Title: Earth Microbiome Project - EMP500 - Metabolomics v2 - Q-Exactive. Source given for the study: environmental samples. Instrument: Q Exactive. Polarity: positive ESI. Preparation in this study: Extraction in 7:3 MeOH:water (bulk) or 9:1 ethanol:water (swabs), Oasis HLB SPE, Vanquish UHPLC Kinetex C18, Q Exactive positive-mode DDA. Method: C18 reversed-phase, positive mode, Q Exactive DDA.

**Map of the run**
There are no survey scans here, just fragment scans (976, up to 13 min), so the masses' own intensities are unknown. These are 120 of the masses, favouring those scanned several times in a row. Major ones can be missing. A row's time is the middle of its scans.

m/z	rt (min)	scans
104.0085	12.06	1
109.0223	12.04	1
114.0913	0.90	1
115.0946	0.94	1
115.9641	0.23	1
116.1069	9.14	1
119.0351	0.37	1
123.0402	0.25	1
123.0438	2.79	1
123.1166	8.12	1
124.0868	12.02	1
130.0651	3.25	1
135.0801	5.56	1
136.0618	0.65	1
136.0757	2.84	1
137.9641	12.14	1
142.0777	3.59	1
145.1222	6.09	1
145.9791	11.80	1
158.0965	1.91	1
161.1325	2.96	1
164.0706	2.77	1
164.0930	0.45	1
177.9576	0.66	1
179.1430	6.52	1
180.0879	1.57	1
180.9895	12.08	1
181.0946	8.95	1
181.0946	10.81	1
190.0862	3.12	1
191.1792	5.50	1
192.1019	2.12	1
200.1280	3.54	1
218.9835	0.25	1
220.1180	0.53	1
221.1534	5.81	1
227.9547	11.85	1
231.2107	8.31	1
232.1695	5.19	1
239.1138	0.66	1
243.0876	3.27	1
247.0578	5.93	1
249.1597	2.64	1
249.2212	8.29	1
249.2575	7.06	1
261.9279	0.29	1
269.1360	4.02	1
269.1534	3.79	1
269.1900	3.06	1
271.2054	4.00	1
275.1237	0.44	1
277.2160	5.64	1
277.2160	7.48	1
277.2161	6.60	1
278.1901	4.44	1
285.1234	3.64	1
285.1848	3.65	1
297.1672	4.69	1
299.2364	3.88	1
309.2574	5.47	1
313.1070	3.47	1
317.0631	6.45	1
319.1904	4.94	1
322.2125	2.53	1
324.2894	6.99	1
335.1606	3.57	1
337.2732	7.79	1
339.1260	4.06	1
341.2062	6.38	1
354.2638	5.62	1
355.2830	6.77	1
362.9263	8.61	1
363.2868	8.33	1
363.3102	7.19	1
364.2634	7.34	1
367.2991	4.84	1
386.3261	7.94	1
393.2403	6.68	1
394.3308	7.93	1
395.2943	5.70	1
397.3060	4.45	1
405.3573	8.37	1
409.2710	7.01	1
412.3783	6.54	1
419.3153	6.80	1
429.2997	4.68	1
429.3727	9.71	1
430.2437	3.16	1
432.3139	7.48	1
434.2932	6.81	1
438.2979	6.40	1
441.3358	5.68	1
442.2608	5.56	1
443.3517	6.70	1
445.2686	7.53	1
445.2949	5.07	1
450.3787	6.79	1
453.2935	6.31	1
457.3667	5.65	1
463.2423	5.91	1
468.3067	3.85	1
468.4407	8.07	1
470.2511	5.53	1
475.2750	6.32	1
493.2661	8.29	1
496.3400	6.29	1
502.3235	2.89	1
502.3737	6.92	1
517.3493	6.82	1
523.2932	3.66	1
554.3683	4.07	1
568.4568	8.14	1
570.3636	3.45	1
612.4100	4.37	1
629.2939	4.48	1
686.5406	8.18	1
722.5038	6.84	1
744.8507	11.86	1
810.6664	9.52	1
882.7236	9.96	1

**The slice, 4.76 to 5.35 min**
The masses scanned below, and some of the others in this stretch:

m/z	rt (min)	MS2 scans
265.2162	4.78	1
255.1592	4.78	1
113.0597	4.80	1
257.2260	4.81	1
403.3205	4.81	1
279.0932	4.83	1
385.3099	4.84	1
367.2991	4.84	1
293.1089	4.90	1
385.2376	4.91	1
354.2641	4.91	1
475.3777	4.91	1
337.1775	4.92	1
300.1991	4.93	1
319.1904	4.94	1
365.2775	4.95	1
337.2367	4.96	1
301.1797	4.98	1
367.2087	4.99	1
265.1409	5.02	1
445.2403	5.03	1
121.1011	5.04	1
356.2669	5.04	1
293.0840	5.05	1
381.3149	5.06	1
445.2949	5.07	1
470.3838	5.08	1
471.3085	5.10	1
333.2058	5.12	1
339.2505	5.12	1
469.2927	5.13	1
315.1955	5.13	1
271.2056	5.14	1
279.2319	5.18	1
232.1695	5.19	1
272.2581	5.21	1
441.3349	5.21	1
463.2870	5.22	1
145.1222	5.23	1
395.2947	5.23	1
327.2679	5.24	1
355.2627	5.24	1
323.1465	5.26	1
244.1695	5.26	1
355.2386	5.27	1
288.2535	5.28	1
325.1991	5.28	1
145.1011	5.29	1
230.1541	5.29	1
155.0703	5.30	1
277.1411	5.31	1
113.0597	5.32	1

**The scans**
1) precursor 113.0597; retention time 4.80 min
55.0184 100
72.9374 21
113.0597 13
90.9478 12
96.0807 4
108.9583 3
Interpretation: Ion C6H9O2+, likely [M+H]+ of C6H8O2; structure open. This scan alone may not settle the call. Confidence 0.91.
Peak assignments:
- 113.0597 = C6H9O2+ (precursor)
- 55.0184 = C3H3O+
Ranked candidates for C6H8O2 [M+H]+:
- 2-(Methoxymethyl)furan, COCc1ccco1: 0.15
- 4-methoxy-4H-pyran, COC1C=COC=C1: 0.04
- 3-methoxy-2-methylfuran, COc1ccoc1C: 0.03
- none of these: 0.78

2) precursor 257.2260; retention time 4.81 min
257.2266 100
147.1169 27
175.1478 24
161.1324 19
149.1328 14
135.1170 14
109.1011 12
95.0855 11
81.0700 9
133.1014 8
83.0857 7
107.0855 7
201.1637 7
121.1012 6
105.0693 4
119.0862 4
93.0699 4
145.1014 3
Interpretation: Ion formula C19H29+; adduct and structure open. Confidence 1.00. Class: Steroids and steroid derivatives.
Peak assignments:
- 257.2266 = C19H29+ (precursor)
- 201.1637 = C15H21+
- 175.1478 = C13H19+
- 161.1324 = C12H17+
- 149.1328 = C11H17+
- 147.1169 = C11H15+
- 145.1014 = C11H13+
- 135.1170 = C10H15+
- 133.1014 = C10H13+
- 121.1012 = C9H13+
- 119.0862 = C9H11+
- 109.1011 = C8H13+
- 107.0855 = C8H11+
- 105.0693 = C8H9+
- 95.0855 = C7H11+
- 93.0699 = C7H9+
- 83.0857 = C6H11+
- 81.0700 = C6H9+
Ranked candidates:
- Androstane-3,17-diol, CC12CCC3C(CCC4CC(O)CCC43C)C1CCC2O as [M+H-2H2O]+: 0.12
- CC12CCCC1C1CC=C3CC(O)CCC3(C)C1CC2 as [M+H-H2O]+: 0.09
- CC12CCCC=C1CCC1C2CCC2(C)C(O)CCC12 as [M+H-H2O]+: 0.09
- none of these: 0.70

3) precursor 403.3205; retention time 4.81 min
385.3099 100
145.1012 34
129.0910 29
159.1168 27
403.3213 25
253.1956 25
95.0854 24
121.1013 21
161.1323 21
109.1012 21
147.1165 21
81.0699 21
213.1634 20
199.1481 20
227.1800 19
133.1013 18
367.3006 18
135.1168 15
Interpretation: Ion formula C26H43O3+; adduct and structure open. Confidence 1.00. Class: Steroids and steroid derivatives.
Peak assignments:
- 403.3213 = C26H43O3+ (precursor)
- 385.3099 = C26H41O2+
- 367.3006 = C26H39O+
- 227.1800 = C17H23+
- 213.1634 = C16H21+
- 199.1481 = C15H19+
- 161.1323 = C12H17+
- 159.1168 = C12H15+
- 147.1165 = C11H15+
- 145.1012 = C11H13+
- 135.1168 = C10H15+
- 133.1013 = C10H13+
- 129.0910 = C7H13O2+
- 121.1013 = C9H13+
- 109.1012 = C8H13+
- 95.0854 = C7H11+
- 81.0699 = C6H9+

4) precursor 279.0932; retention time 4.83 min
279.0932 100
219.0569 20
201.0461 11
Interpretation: Ion formula C18H16OP+; adduct and structure open.

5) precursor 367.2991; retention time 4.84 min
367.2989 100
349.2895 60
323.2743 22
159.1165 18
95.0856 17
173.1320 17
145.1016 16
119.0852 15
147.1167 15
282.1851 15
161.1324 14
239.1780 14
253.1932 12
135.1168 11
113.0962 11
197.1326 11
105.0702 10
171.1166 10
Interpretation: Tentative composition C26H39O+. Confidence 0.71. Class: Steroids and steroid derivatives.
Peak assignments:
- 367.2989 = C26H39O+ (precursor)
- 349.2895 = C26H37+
- 323.2743 = C24H35+
- 197.1326 = C15H17+
- 173.1320 = C13H17+
- 171.1166 = C13H15+
- 161.1324 = C12H17+
- 159.1165 = C12H15+
- 147.1167 = C11H15+
- 145.1016 = C11H13+
- 135.1168 = C10H15+
- 119.0852 = C9H11+
- 113.0962 = C7H13O+
- 105.0702 = C8H9+
- 95.0856 = C7H11+
Ranked candidates:
- CC(=O)CCCC(C)C1CCC2C3=CC=C4CC(O)CCC4(C)C3CCC21C as [M+H-H2O]+: 0.24
- CC(=O)CCCC(C)C1CCC2C3CC=C4CC(O)CC(O)C4(C)C3CCC12C as [M+H-2H2O]+: 0.11
- CCC1C(=O)C2C3CCC(C(C)CCC=O)C3(C)CCC2C2(C)CCC(O)CC12 as [M+H-2H2O]+: 0.07
- CC(=O)C(C)CC(C)C1CCC2C3C(=O)CC4CC(O)CCC4(C)C3CCC12C as [M+H-2H2O]+: 0.07
- none of these: 0.51

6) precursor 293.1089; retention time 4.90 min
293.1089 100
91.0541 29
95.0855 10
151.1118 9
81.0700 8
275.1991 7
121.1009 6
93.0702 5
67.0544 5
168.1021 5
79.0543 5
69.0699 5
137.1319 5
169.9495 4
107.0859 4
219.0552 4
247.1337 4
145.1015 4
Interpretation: Low-mass fragments fit 95.0855 C7H11+, 93.0702 C7H9+, 91.0541 C7H7+, 81.0700 C6H9+, 79.0543 C6H7+, 69.0699 C5H9+, 67.0544 C5H7+.

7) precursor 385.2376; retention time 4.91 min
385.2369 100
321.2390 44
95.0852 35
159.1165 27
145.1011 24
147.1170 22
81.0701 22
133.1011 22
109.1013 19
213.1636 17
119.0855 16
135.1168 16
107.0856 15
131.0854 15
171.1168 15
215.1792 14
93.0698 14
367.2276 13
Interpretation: Tentative composition C24H33O4+. Confidence 0.71.
Peak assignments:
- 385.2369 = C24H33O4+ (precursor)
- 367.2276 = C24H31O3+
- 215.1792 = C16H23+
- 213.1636 = C16H21+
- 171.1168 = C13H15+
- 159.1165 = C12H15+
- 147.1170 = C11H15+
- 145.1011 = C11H13+
- 135.1168 = C10H15+
- 133.1011 = C10H13+
- 131.0854 = C10H11+
- 119.0855 = C9H11+
- 109.1013 = C8H13+
- 107.0856 = C8H11+
- 95.0852 = C7H11+
- 93.0698 = C7H9+
- 81.0701 = C6H9+

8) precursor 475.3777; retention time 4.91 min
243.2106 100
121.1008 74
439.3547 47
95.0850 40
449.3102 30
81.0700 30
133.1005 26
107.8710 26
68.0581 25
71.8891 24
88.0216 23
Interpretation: Ion formula C30H51O4+; adduct and structure open. Confidence 0.93.
Peak assignments:
- 243.2106 = C18H27+
- 133.1005 = C10H13+
- 121.1008 = C9H13+
- 95.0850 = C7H11+
- 81.0700 = C6H9+
Ranked candidates for C30H50O4 [M+H]+:
- Sapelin a, CC(C)(O)C1OCC(C2CCC3(C)C4=CCC5C(C)(C)C(O)CCC5(C)C4CCC23C)CC1O: 0.24
- Ganoderiol A, CC(CCC(O)C(C)(O)CO)C1CCC2(C)C3=CCC4C(C)(CCC(O)C4(C)C)C3=CCC12C: 0.08
- none of these: 0.68

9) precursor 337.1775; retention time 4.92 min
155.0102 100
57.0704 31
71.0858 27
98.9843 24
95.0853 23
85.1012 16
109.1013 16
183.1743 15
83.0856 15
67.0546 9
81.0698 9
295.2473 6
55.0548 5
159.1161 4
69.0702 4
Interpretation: Tentative composition C17H30KO4+. This ion alone may not settle the call. Confidence 0.87.
Peak assignments:
- 183.1743 = C12H23O+
- 159.1161 = C12H15+
- 155.0102 = C5H8KO3+
- 109.1013 = C8H13+
- 98.9843 = C2H4KO2+
- 95.0853 = C7H11+
- 85.1012 = C6H13+
- 83.0856 = C6H11+
- 81.0698 = C6H9+
- 71.0858 = C5H11+
- 67.0546 = C5H7+
- 57.0704 = C4H9+
- 55.0548 = C4H7+

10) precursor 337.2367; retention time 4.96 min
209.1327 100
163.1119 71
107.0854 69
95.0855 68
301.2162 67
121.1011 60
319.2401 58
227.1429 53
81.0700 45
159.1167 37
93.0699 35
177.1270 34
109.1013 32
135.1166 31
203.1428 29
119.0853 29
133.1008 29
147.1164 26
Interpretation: Tentative composition C20H33O4+. Confidence 0.88.
Peak assignments:
- 301.2162 = C20H29O2+
- 203.1428 = C14H19O+
- 177.1270 = C12H17O+
- 163.1119 = C11H15O+
- 159.1167 = C12H15+
- 147.1164 = C11H15+
- 135.1166 = C10H15+
- 133.1008 = C10H13+
- 121.1011 = C9H13+
- 119.0853 = C9H11+
- 109.1013 = C8H13+
- 107.0854 = C8H11+
- 95.0855 = C7H11+
- 93.0699 = C7H9+
- 81.0700 = C6H9+

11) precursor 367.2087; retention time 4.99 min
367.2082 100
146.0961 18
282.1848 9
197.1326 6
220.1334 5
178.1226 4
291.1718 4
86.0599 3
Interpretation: Tentative composition C18H32NaO6+. This scan alone may not settle the call.

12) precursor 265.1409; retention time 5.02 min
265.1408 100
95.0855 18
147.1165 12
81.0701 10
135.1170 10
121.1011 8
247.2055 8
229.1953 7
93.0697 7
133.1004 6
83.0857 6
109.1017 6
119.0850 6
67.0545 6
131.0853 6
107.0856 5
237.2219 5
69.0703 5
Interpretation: Tentative composition C13H22NaO4+. Confidence 0.65.
Peak assignments:
- 265.1408 = C13H22NaO4+ (precursor)
- 147.1165 = C11H15+
- 135.1170 = C10H15+
- 133.1004 = C10H13+
- 131.0853 = C10H11+
- 121.1011 = C9H13+
- 119.0850 = C9H11+
- 109.1017 = C8H13+
- 107.0856 = C8H11+
- 95.0855 = C7H11+
- 93.0697 = C7H9+
- 83.0857 = C6H11+
- 81.0701 = C6H9+
- 69.0703 = C5H9+
- 67.0545 = C5H7+

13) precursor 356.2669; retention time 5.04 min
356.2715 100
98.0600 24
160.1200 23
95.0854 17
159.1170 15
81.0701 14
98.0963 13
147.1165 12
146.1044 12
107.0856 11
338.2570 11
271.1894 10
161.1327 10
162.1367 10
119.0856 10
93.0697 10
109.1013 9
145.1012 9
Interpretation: Ion formula C24H35O2+; adduct and structure open. What was isolated is the M+1 isotope of that ion.

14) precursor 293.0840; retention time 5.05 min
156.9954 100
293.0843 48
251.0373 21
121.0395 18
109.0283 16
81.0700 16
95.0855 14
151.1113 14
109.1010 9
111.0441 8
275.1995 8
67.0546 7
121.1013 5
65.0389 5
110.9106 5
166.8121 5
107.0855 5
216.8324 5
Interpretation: [M+H]+ of C15H16O4S; best candidate, uncertain: 4-((4-Isopropoxyphenyl)sulfonyl)phenol, CC(C)Oc1ccc(S(=O)(=O)c2ccc(O)cc2)cc1. Confidence 0.57. Class: Benzene and substituted derivatives.
Peak assignments:
- 293.0843 = C15H17O4S+ (precursor)
- 251.0373 = C12H11O4S+
- 156.9954 = C6H5O3S+
- 121.1013 = C9H13+
- 111.0441 = C6H7O2+
- 109.1010 = C8H13+
- 109.0283 = C6H5O2+
- 107.0855 = C8H11+
- 95.0855 = C7H11+
- 81.0700 = C6H9+
- 67.0546 = C5H7+
- 65.0389 = C5H5+
Ranked candidates for C15H16O4S [M+H]+:
- 4-((4-Isopropoxyphenyl)sulfonyl)phenol, CC(C)Oc1ccc(S(=O)(=O)c2ccc(O)cc2)cc1: 0.57
- none of these: 0.43

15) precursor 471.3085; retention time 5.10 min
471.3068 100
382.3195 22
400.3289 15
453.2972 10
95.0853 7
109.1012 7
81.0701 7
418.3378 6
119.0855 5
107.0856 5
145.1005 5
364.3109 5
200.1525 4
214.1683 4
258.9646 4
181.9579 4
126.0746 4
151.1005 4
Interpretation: Neutral losses: H2O to 453.2972. Low-mass fragments fit 119.0855 C9H11+, 109.1012 C8H13+, 107.0856 C8H11+, 95.0853 C7H11+, 81.0701 C6H9+.

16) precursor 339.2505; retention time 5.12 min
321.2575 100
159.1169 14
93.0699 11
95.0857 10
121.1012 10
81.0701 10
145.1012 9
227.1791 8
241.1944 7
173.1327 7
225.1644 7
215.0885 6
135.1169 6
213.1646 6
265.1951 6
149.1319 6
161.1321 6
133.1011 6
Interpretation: Tentative composition C18H36NaO4+. The call may need more than this one scan.

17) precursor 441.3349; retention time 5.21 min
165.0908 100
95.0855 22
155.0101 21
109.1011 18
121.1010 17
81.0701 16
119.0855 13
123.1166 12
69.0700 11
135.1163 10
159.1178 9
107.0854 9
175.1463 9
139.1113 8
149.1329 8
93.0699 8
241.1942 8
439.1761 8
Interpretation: Ion C29H45O3+, likely [M+H]+ of C29H44O3; structure open. Confidence 0.73. Class: Prenol lipids. This scan alone may not settle the call.
Peak assignments:
- 241.1942 = C18H25+
- 165.0908 = C10H13O2+
- 159.1178 = C12H15+
- 149.1329 = C11H17+
- 139.1113 = C9H15O+
- 135.1163 = C10H15+
- 123.1166 = C9H15+
- 121.1010 = C9H13+
- 119.0855 = C9H11+
- 109.1011 = C8H13+
- 107.0854 = C8H11+
- 95.0855 = C7H11+
- 93.0699 = C7H9+
- 81.0701 = C6H9+
- 69.0700 = C5H9+
Ranked candidates for C29H44O3 [M+H]+:
- Vatiquinone, CC(C)=CCCC(C)=CCCC(C)=CCCC(C)(O)CCC1=C(C)C(=O)C(C)=C(C)C1=O: 0.33
- 13'-hydroxy-alpha-tocotrienol, CC(=CCCC(C)=CCCC(C)=CCCC1(C)CCc2c(C)c(O)c(C)c(C)c2O1)CO: 0.10
- CC(C)=CCCC(C)=CCCC(C)=CCCC1(C)CCc2c(CO)c(O)c(C)c(C)c2O1: 0.05
- none of these: 0.52

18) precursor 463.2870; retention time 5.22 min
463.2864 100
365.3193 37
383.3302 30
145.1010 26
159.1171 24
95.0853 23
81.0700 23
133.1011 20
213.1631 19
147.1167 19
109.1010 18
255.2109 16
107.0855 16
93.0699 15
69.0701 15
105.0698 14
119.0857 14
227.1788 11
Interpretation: Ion C27H43O4S+, likely [M+H-2H2O]+ of C27H46O6S; structure open. Confidence 0.89. Class: Steroids and steroid derivatives.
Peak assignments:
- 463.2864 = C27H43O4S+ (precursor)
- 383.3302 = C27H43O+
- 365.3193 = C27H41+
- 255.2109 = C19H27+
- 227.1788 = C17H23+
- 213.1631 = C16H21+
- 159.1171 = C12H15+
- 147.1167 = C11H15+
- 145.1010 = C11H13+
- 133.1011 = C10H13+
- 119.0857 = C9H11+
- 109.1010 = C8H13+
- 107.0855 = C8H11+
- 105.0698 = C8H9+
- 95.0853 = C7H11+
- 93.0699 = C7H9+
- 81.0700 = C6H9+
- 69.0701 = C5H9+

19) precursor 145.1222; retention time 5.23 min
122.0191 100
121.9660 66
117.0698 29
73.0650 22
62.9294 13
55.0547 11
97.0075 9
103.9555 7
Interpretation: Ion formula C8H17O2+; adduct and structure open. Much of the strong signal is not assigned to this ion.

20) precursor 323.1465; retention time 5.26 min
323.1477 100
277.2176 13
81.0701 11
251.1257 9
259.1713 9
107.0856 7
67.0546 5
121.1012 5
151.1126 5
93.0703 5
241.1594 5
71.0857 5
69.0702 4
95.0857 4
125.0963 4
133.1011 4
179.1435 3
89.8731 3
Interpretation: Tentative composition C15H24NaO6+. This scan alone may not settle the call. Confidence 0.77.
Peak assignments:
- 323.1477 = C15H24NaO6+ (precursor)
- 251.1257 = C12H20NaO4+
- 179.1435 = C12H19O+
- 151.1126 = C10H15O+
- 133.1011 = C10H13+
- 125.0963 = C8H13O+
- 121.1012 = C9H13+
- 107.0856 = C8H11+
- 95.0857 = C7H11+
- 93.0703 = C7H9+
- 81.0701 = C6H9+
- 71.0857 = C5H11+
- 69.0702 = C5H9+
- 67.0546 = C5H7+
Ranked candidates for C15H24O6 [M+Na]+:
- CC1(C)COC(=O)C(C)(C)COC(=O)C(C)(C)COC1=O: 0.11
- none of these: 0.89

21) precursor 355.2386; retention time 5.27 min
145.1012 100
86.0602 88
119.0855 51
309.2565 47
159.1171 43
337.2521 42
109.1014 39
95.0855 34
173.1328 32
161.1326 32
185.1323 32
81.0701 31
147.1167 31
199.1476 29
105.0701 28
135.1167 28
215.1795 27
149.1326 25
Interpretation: Tentative composition C22H31N2O2+. This scan alone may not settle the call. Confidence 0.76.
Peak assignments:
- 215.1795 = C16H23+
- 199.1476 = C15H19+
- 185.1323 = C14H17+
- 173.1328 = C13H17+
- 161.1326 = C12H17+
- 159.1171 = C12H15+
- 149.1326 = C11H17+
- 147.1167 = C11H15+
- 145.1012 = C11H13+
- 135.1167 = C10H15+
- 119.0855 = C9H11+
- 109.1014 = C8H13+
- 105.0701 = C8H9+
- 95.0855 = C7H11+
- 86.0602 = C4H8NO+
- 81.0701 = C6H9+

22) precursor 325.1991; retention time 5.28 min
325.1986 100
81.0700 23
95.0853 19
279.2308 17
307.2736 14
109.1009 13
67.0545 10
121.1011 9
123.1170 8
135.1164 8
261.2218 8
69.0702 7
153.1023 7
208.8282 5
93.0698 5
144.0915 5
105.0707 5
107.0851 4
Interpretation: Tentative composition C16H30NaO5+. This ion alone may not settle the call. Confidence 0.70.
Peak assignments:
- 325.1986 = C16H30NaO5+ (precursor)
- 135.1164 = C10H15+
- 123.1170 = C9H15+
- 121.1011 = C9H13+
- 109.1009 = C8H13+
- 107.0851 = C8H11+
- 105.0707 = C8H9+
- 95.0853 = C7H11+
- 93.0698 = C7H9+
- 81.0700 = C6H9+
- 69.0702 = C5H9+
- 67.0545 = C5H7+

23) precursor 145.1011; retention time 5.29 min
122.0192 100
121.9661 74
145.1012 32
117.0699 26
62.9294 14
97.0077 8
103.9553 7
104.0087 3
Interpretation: Ion formula C11H13+; adduct and structure open. This scan alone may not settle the call. Much of the strong signal is not assigned to this ion.

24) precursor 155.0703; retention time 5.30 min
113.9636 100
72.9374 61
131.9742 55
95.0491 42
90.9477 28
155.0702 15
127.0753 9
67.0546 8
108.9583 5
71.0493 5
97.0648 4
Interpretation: Ion formula C8H11O3+; adduct and structure open. Much of the strong signal is not assigned to this ion.

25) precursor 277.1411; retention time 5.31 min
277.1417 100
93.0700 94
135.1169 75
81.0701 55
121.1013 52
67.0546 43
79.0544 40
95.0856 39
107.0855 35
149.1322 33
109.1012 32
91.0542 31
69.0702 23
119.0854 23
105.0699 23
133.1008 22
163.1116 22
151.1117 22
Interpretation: Ion C14H22NaO4+, likely [M+Na]+ of C14H22O4; structure open. Confidence 0.88.
Peak assignments:
- 277.1417 = C14H22NaO4+ (precursor)
- 163.1116 = C11H15O+
- 151.1117 = C10H15O+
- 149.1322 = C11H17+
- 135.1169 = C10H15+
- 133.1008 = C10H13+
- 121.1013 = C9H13+
- 119.0854 = C9H11+
- 109.1012 = C8H13+
- 107.0855 = C8H11+
- 105.0699 = C8H9+
- 95.0856 = C7H11+
- 93.0700 = C7H9+
- 91.0542 = C7H7+
- 81.0701 = C6H9+
- 79.0544 = C6H7+
- 69.0702 = C5H9+
- 67.0546 = C5H7+

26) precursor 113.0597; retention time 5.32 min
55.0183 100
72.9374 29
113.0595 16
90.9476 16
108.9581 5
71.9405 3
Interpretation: Ion formula C6H9O2+; adduct and structure open. This scan alone may not settle the call. Confidence 0.97.
Peak assignments:
- 113.0595 = C6H9O2+ (precursor)
- 55.0183 = C3H3O+
Ranked candidates for C6H10O3 [M+H-H2O]+:
- 2-hydroxypropyl prop-2-enoate, C=CC(=O)OCC(C)O: 0.08
- 3-hydroxypropyl prop-2-enoate, C=CC(=O)OCCCO: 0.03
- none of these: 0.89

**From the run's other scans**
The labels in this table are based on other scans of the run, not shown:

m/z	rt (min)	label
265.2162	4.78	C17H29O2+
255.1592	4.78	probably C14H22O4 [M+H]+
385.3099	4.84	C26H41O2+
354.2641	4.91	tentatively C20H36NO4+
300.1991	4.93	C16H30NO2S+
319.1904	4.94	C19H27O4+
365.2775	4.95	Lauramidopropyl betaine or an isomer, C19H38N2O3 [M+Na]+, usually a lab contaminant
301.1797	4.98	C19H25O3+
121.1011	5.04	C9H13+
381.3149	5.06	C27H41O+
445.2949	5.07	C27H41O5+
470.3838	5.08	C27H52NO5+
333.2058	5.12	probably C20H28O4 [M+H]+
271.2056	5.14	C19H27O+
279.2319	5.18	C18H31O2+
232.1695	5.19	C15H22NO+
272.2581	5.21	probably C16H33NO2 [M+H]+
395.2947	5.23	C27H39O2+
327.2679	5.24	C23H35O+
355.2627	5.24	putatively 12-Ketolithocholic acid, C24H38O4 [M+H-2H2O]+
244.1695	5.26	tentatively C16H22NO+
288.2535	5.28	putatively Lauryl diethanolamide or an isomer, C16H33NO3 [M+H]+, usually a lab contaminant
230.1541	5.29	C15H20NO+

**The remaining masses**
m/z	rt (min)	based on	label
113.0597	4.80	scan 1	probably C6H8O2 [M+H]+
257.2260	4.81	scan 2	C19H29+
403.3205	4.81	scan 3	C26H43O3+
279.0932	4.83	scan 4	probably C18H16OP+
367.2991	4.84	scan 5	tentatively C26H39O+
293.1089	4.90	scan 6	no label
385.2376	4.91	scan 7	tentatively C24H33O4+
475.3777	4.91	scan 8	C30H51O4+
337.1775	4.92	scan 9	tentatively C17H30KO4+
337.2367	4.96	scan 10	tentatively C20H33O4+
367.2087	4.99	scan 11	tentatively C18H32NaO6+
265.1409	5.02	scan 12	tentatively C13H22NaO4+
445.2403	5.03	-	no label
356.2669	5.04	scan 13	perhaps an isotope peak of C24H35O2+
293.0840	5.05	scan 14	tentatively 4-((4-Isopropoxyphenyl)sulfonyl)phenol, C15H16O4S [M+H]+, usually a lab contaminant
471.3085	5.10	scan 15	no label
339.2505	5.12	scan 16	tentatively C18H36NaO4+
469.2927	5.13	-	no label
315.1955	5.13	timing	probably [M+H-H2O]+ of the molecule that gives 333.2058 (C20H28O4)
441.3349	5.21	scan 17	probably C29H44O3 [M+H]+
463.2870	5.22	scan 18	probably C27H46O6S [M+H-2H2O]+
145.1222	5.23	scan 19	probably C8H17O2+ (the spectrum may be mixed)
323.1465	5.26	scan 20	tentatively C15H24NaO6+
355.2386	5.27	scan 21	tentatively C22H31N2O2+
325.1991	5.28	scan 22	tentatively C16H30NaO5+
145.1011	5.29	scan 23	probably C11H13+ (the spectrum may be mixed)
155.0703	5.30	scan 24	probably C8H11O3+ (the spectrum may be mixed)
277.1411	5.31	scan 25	probably C14H22O4 [M+Na]+
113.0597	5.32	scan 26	probably C6H9O2+

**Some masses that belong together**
- At 5.12 min, 2 masses probably come from one molecule, C20H28O4: 333.2058 [M+H]+ and 315.1955 [M+H-H2O]+.